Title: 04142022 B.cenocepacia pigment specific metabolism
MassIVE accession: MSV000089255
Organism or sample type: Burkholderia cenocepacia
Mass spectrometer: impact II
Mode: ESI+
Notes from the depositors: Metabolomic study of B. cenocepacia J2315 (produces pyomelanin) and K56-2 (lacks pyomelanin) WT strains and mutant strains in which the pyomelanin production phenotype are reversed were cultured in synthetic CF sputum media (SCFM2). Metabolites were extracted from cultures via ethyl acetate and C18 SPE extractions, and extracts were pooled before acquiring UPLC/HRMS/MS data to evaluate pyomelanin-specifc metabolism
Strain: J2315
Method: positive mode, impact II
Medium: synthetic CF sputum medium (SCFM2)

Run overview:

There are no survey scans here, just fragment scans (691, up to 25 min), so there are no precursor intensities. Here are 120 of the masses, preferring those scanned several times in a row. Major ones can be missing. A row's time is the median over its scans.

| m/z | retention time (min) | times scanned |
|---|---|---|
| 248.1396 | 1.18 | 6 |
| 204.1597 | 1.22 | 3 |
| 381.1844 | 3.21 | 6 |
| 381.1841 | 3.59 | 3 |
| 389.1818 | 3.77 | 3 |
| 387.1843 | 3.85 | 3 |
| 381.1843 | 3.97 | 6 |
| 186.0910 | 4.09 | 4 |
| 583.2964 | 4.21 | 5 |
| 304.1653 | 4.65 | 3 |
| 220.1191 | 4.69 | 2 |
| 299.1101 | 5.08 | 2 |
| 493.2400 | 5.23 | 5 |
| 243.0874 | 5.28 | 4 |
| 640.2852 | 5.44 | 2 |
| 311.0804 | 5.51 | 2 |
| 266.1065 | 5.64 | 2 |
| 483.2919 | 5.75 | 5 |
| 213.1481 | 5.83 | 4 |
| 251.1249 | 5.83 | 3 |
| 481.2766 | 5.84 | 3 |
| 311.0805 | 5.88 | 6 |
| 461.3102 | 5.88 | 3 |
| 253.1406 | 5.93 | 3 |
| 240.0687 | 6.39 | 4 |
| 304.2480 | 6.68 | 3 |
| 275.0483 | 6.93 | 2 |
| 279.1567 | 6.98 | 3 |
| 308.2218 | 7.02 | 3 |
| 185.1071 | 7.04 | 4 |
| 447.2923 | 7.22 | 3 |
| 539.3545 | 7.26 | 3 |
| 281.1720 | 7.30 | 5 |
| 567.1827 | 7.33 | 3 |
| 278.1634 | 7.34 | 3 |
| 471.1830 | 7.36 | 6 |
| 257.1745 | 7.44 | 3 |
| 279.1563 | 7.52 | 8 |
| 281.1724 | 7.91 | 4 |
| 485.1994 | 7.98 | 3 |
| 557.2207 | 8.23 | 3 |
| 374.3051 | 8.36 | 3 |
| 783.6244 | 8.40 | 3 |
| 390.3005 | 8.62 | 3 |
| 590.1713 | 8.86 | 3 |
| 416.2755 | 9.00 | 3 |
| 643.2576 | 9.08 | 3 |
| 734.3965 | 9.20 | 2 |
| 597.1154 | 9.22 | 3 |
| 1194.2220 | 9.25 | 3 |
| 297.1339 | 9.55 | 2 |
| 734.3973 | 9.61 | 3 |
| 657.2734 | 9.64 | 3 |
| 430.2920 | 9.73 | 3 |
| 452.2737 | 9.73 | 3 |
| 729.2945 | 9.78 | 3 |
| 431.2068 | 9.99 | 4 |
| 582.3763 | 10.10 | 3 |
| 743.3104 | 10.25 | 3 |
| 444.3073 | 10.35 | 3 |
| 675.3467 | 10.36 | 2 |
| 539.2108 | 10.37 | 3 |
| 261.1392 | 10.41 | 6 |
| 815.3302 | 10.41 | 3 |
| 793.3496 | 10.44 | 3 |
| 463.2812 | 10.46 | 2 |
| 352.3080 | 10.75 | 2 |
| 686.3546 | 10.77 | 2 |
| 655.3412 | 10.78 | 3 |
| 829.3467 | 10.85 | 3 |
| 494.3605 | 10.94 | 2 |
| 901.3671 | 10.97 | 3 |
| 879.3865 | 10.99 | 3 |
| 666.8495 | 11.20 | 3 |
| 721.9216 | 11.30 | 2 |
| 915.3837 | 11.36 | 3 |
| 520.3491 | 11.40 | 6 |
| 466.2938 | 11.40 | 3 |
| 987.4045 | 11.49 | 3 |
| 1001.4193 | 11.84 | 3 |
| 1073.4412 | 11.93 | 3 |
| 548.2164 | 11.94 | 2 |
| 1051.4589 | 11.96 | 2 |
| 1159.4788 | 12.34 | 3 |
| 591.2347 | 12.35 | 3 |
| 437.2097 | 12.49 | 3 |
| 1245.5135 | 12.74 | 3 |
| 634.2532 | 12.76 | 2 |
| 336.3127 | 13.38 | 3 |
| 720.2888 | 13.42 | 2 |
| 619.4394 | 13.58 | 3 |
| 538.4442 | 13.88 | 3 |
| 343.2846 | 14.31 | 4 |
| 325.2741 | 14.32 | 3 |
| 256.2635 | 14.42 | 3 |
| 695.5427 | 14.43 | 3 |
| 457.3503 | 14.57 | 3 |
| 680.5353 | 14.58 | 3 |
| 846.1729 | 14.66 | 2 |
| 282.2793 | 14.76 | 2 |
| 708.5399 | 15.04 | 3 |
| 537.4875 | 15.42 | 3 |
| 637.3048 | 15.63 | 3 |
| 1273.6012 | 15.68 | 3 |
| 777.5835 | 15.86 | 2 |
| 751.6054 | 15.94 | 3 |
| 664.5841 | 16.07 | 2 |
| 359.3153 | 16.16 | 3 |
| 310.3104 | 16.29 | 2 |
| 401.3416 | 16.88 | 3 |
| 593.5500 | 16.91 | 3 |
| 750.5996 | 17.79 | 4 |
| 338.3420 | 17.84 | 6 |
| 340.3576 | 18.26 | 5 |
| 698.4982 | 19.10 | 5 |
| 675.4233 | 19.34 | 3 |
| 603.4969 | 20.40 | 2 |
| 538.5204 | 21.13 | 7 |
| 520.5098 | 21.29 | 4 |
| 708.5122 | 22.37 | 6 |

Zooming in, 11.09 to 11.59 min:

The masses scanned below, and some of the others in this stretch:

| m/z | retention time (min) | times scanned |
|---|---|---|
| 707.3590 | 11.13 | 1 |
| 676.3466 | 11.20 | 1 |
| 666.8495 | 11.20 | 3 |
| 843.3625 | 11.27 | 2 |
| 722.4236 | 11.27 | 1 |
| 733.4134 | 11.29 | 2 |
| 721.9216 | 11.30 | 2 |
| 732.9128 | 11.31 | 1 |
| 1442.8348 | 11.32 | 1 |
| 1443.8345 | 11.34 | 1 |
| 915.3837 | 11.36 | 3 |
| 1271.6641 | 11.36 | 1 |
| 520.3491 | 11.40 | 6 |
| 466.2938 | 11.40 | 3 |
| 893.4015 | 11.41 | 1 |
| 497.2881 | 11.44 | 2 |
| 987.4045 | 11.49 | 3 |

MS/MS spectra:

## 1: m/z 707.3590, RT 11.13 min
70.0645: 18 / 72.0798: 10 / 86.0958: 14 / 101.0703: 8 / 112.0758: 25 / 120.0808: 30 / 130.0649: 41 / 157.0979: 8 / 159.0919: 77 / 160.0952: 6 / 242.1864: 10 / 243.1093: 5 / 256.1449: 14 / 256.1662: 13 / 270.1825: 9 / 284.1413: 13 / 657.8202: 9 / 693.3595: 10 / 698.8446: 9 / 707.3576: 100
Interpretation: By mass alone: 130.0649 C9H8N+, 120.0808 C8H10N+, 101.0703 C4H9N2O+, 86.0958 C5H12N+, 72.0798 C4H10N+, 70.0645 C4H8N+. Often a marker: 130.0649 (indole methylene), 120.0808 (phenylalanine immonium), 86.0958 (leucine or isoleucine immonium); isomers are possible. Formula: undetermined. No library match.

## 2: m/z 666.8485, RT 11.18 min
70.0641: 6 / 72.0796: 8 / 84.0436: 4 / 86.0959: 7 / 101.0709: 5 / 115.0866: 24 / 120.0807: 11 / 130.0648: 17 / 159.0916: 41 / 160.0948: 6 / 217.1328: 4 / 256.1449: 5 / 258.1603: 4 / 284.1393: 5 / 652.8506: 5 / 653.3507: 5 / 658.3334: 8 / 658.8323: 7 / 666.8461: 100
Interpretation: By mass alone: 130.0648 C9H8N+, 120.0807 C8H10N+, 115.0866 C5H11N2O+, 101.0709 C4H9N2O+, 86.0959 C5H12N+, 72.0796 C4H10N+, 70.0641 C4H8N+. Often a marker: 130.0648 (indole methylene), 120.0807 (phenylalanine immonium), 86.0959 (leucine or isoleucine immonium); isomers are possible. Formula: undetermined. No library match.

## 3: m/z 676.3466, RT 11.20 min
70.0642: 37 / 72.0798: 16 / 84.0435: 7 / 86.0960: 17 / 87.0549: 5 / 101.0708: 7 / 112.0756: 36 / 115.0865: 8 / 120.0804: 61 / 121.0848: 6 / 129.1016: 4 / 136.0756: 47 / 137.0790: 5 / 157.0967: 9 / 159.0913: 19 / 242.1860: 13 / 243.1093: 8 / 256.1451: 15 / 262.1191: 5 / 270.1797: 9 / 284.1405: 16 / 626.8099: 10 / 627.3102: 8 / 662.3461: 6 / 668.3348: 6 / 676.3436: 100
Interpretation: By mass alone: 120.0804 C8H10N+, 115.0865 C5H11N2O+, 101.0708 C4H9N2O+, 87.0549 C3H7N2O+, 86.0960 C5H12N+, 72.0798 C4H10N+, 70.0642 C4H8N+. Often a marker: 120.0804 (phenylalanine immonium), 86.0960 (leucine or isoleucine immonium), 70.0642 (proline immonium); isomers are possible. Formula: undetermined. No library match.

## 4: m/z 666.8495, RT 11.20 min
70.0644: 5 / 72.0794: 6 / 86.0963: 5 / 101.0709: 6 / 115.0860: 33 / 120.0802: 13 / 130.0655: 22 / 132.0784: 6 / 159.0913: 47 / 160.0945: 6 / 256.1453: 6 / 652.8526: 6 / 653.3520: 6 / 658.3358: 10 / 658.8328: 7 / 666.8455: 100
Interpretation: By mass alone: 130.0655 C9H8N+, 120.0802 C8H10N+, 115.0860 C5H11N2O+, 101.0709 C4H9N2O+, 86.0963 C5H12N+, 72.0794 C4H10N+, 70.0644 C4H8N+. Often a marker: 130.0655 (indole methylene), 120.0802 (phenylalanine immonium); isomers are possible. Formula: undetermined. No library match.

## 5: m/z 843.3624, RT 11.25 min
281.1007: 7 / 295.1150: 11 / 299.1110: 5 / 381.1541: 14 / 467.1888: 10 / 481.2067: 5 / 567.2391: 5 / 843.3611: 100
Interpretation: Tentative composition C38H60NaO19+. A better scan would help confirm this.
Peaks:
- 381.1541: C19H25O8+
- 843.3611: precursor

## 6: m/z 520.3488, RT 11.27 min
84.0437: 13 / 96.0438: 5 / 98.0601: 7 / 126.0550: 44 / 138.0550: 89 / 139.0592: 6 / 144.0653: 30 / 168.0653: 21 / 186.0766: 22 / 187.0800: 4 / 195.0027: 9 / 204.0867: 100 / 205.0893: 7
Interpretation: Tentative formulas, best first: C26H50NO9+, score 0.59. Under C26H50NO9+: assigned ions: 204.0867 C8H14NO5+, 186.0766 C8H12NO4+, 168.0653 C8H10NO3+, 144.0653 C6H10NO3+, 138.0550 C7H8NO2+, 126.0550 C6H8NO2+, 98.0601 C5H8NO+, 96.0438 C5H6NO+, 84.0437 C4H6NO+. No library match.

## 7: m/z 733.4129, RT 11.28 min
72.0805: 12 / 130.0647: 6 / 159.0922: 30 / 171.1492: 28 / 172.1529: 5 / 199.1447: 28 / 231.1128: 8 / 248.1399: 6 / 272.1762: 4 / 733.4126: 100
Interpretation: By mass alone: 130.0647 C9H8N+, 72.0805 C4H10N+. Often a marker: 130.0647 (indole methylene); isomers are possible. Formula: undetermined. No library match.

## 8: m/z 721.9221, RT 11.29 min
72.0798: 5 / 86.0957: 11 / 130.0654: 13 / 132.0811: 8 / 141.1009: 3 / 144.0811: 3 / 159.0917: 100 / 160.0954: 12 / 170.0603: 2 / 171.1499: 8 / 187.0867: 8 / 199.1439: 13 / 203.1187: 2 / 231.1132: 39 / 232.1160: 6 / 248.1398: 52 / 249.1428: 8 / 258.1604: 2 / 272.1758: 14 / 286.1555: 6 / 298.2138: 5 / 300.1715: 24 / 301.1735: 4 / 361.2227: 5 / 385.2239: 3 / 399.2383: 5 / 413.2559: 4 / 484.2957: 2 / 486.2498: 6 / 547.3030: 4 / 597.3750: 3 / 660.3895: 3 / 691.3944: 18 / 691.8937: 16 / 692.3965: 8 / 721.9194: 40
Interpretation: By mass alone: 171.1499 C9H19N2O+, 132.0811 C9H10N+, 130.0654 C9H8N+, 86.0957 C5H12N+. Formula: undetermined. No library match.

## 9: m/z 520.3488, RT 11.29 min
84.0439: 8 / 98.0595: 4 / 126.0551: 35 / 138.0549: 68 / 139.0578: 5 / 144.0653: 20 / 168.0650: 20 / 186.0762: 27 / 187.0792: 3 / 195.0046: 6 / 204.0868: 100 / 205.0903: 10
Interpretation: By mass alone: 144.0653 C6H10NO3+, 84.0439 C4H6NO+. Formula: undetermined. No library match.

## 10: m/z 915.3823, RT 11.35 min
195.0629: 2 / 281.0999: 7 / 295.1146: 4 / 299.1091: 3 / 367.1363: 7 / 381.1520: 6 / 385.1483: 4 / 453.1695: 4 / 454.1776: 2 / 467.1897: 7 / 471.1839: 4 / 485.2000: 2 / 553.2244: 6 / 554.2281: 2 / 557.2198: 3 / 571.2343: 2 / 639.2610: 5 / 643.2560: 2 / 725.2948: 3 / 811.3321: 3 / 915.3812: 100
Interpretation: Likely formula C41H64O21 ([M+Na]+, ion C41H64NaO21+).
Peaks:
- 195.0629: C8H12NaO4+
- 299.1091: C12H20NaO7+
- 915.3812: precursor

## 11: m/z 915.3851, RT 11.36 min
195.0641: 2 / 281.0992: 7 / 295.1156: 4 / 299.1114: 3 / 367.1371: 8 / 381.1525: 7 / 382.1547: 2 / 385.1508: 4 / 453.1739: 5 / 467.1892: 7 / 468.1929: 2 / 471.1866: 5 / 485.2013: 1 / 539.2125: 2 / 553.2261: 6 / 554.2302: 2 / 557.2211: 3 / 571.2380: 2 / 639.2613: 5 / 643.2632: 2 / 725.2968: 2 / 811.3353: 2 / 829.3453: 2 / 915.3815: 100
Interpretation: Likely formula C41H64O21 ([M+Na]+, ion C41H64NaO21+).
Peaks:
- 195.0641: C10H11O4+
- 385.1508: C18H25O9+
- 471.1866: C22H31O11+
- 643.2632: C23H47O20+
- 915.3815: precursor

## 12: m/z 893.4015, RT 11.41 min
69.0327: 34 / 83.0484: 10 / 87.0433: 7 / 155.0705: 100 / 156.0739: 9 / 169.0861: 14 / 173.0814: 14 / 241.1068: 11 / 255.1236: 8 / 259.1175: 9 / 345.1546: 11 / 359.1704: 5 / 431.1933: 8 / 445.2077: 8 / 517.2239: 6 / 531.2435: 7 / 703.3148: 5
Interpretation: Elutes with scan 10, and the two masses fit one molecule, C41H64O21, as [M+Na]+ there and [M+H]+ here. That would make the ion C41H65O21+.
Peaks:
- 69.0327: C4H5O+
- 83.0484: C5H7O+
- 87.0433: C4H7O2+
- 155.0705: C8H11O3+
- 169.0861: C9H13O3+
- 173.0814: C8H13O4+
- 241.1068: C12H17O5+
- 255.1236: C13H19O5+
- 259.1175: C12H19O6+
- 345.1546: C16H25O8+
- 359.1704: C17H27O8+
- 431.1933: C20H31O10+
- 445.2077: C21H33O10+
- 517.2239: C24H37O12+
- 531.2435: C25H39O12+
- 703.3148: C33H51O16+ (loss of C8H14O5)

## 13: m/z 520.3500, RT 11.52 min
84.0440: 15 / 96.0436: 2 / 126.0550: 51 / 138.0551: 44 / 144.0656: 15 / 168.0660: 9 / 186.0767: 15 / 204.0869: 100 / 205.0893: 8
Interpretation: By mass alone: 144.0656 C6H10NO3+, 84.0440 C4H6NO+. Often a marker: 84.0440 (glutamate or glutamine fragment); isomers are possible. Tentative formulas, best first: C26H50NO9+, score 0.32. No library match.

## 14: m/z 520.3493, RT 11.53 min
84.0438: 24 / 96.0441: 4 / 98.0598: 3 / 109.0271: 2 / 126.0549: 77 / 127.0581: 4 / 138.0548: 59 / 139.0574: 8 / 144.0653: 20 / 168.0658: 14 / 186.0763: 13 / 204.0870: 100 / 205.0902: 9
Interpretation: By mass alone: 144.0653 C6H10NO3+, 84.0438 C4H6NO+. Often a marker: 84.0438 (glutamate or glutamine fragment); isomers are possible. Tentative formulas, best first: C27H54NO4S2+, score 0.13. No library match.

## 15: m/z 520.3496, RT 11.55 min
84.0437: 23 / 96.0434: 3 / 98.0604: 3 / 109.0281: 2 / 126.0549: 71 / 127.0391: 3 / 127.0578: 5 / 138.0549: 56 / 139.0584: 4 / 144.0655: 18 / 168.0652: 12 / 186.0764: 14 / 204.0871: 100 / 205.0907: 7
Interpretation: By mass alone: 144.0655 C6H10NO3+. Tentative formulas, best first: C26H50NO9+, score 0.47; C27H54NO4S2+, score 0.10. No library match.

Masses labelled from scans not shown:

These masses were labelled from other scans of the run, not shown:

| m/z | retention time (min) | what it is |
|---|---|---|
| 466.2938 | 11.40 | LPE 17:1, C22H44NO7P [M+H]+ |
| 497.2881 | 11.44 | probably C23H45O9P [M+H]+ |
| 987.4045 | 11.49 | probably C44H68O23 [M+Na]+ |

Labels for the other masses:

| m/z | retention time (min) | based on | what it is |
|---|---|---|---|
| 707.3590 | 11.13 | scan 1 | unknown |
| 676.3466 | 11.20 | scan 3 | unknown |
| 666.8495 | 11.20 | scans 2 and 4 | unknown |
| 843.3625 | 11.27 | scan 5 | tentatively C38H60NaO19+ |
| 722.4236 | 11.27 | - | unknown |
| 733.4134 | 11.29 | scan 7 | unknown |
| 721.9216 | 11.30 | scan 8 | unknown |
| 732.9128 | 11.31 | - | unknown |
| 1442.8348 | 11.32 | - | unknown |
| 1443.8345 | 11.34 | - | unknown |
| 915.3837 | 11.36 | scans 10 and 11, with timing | probably [M+Na]+ of the molecule that gives 893.4015 (C41H64O21) |
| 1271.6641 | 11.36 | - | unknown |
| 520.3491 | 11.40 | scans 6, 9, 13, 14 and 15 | unknown |
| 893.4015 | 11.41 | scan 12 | probably C41H64O21 [M+H]+ |

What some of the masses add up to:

- At 11.41 min, 2 masses probably come from one molecule, C41H64O21: 893.4015 [M+H]+ and 915.3837 [M+Na]+.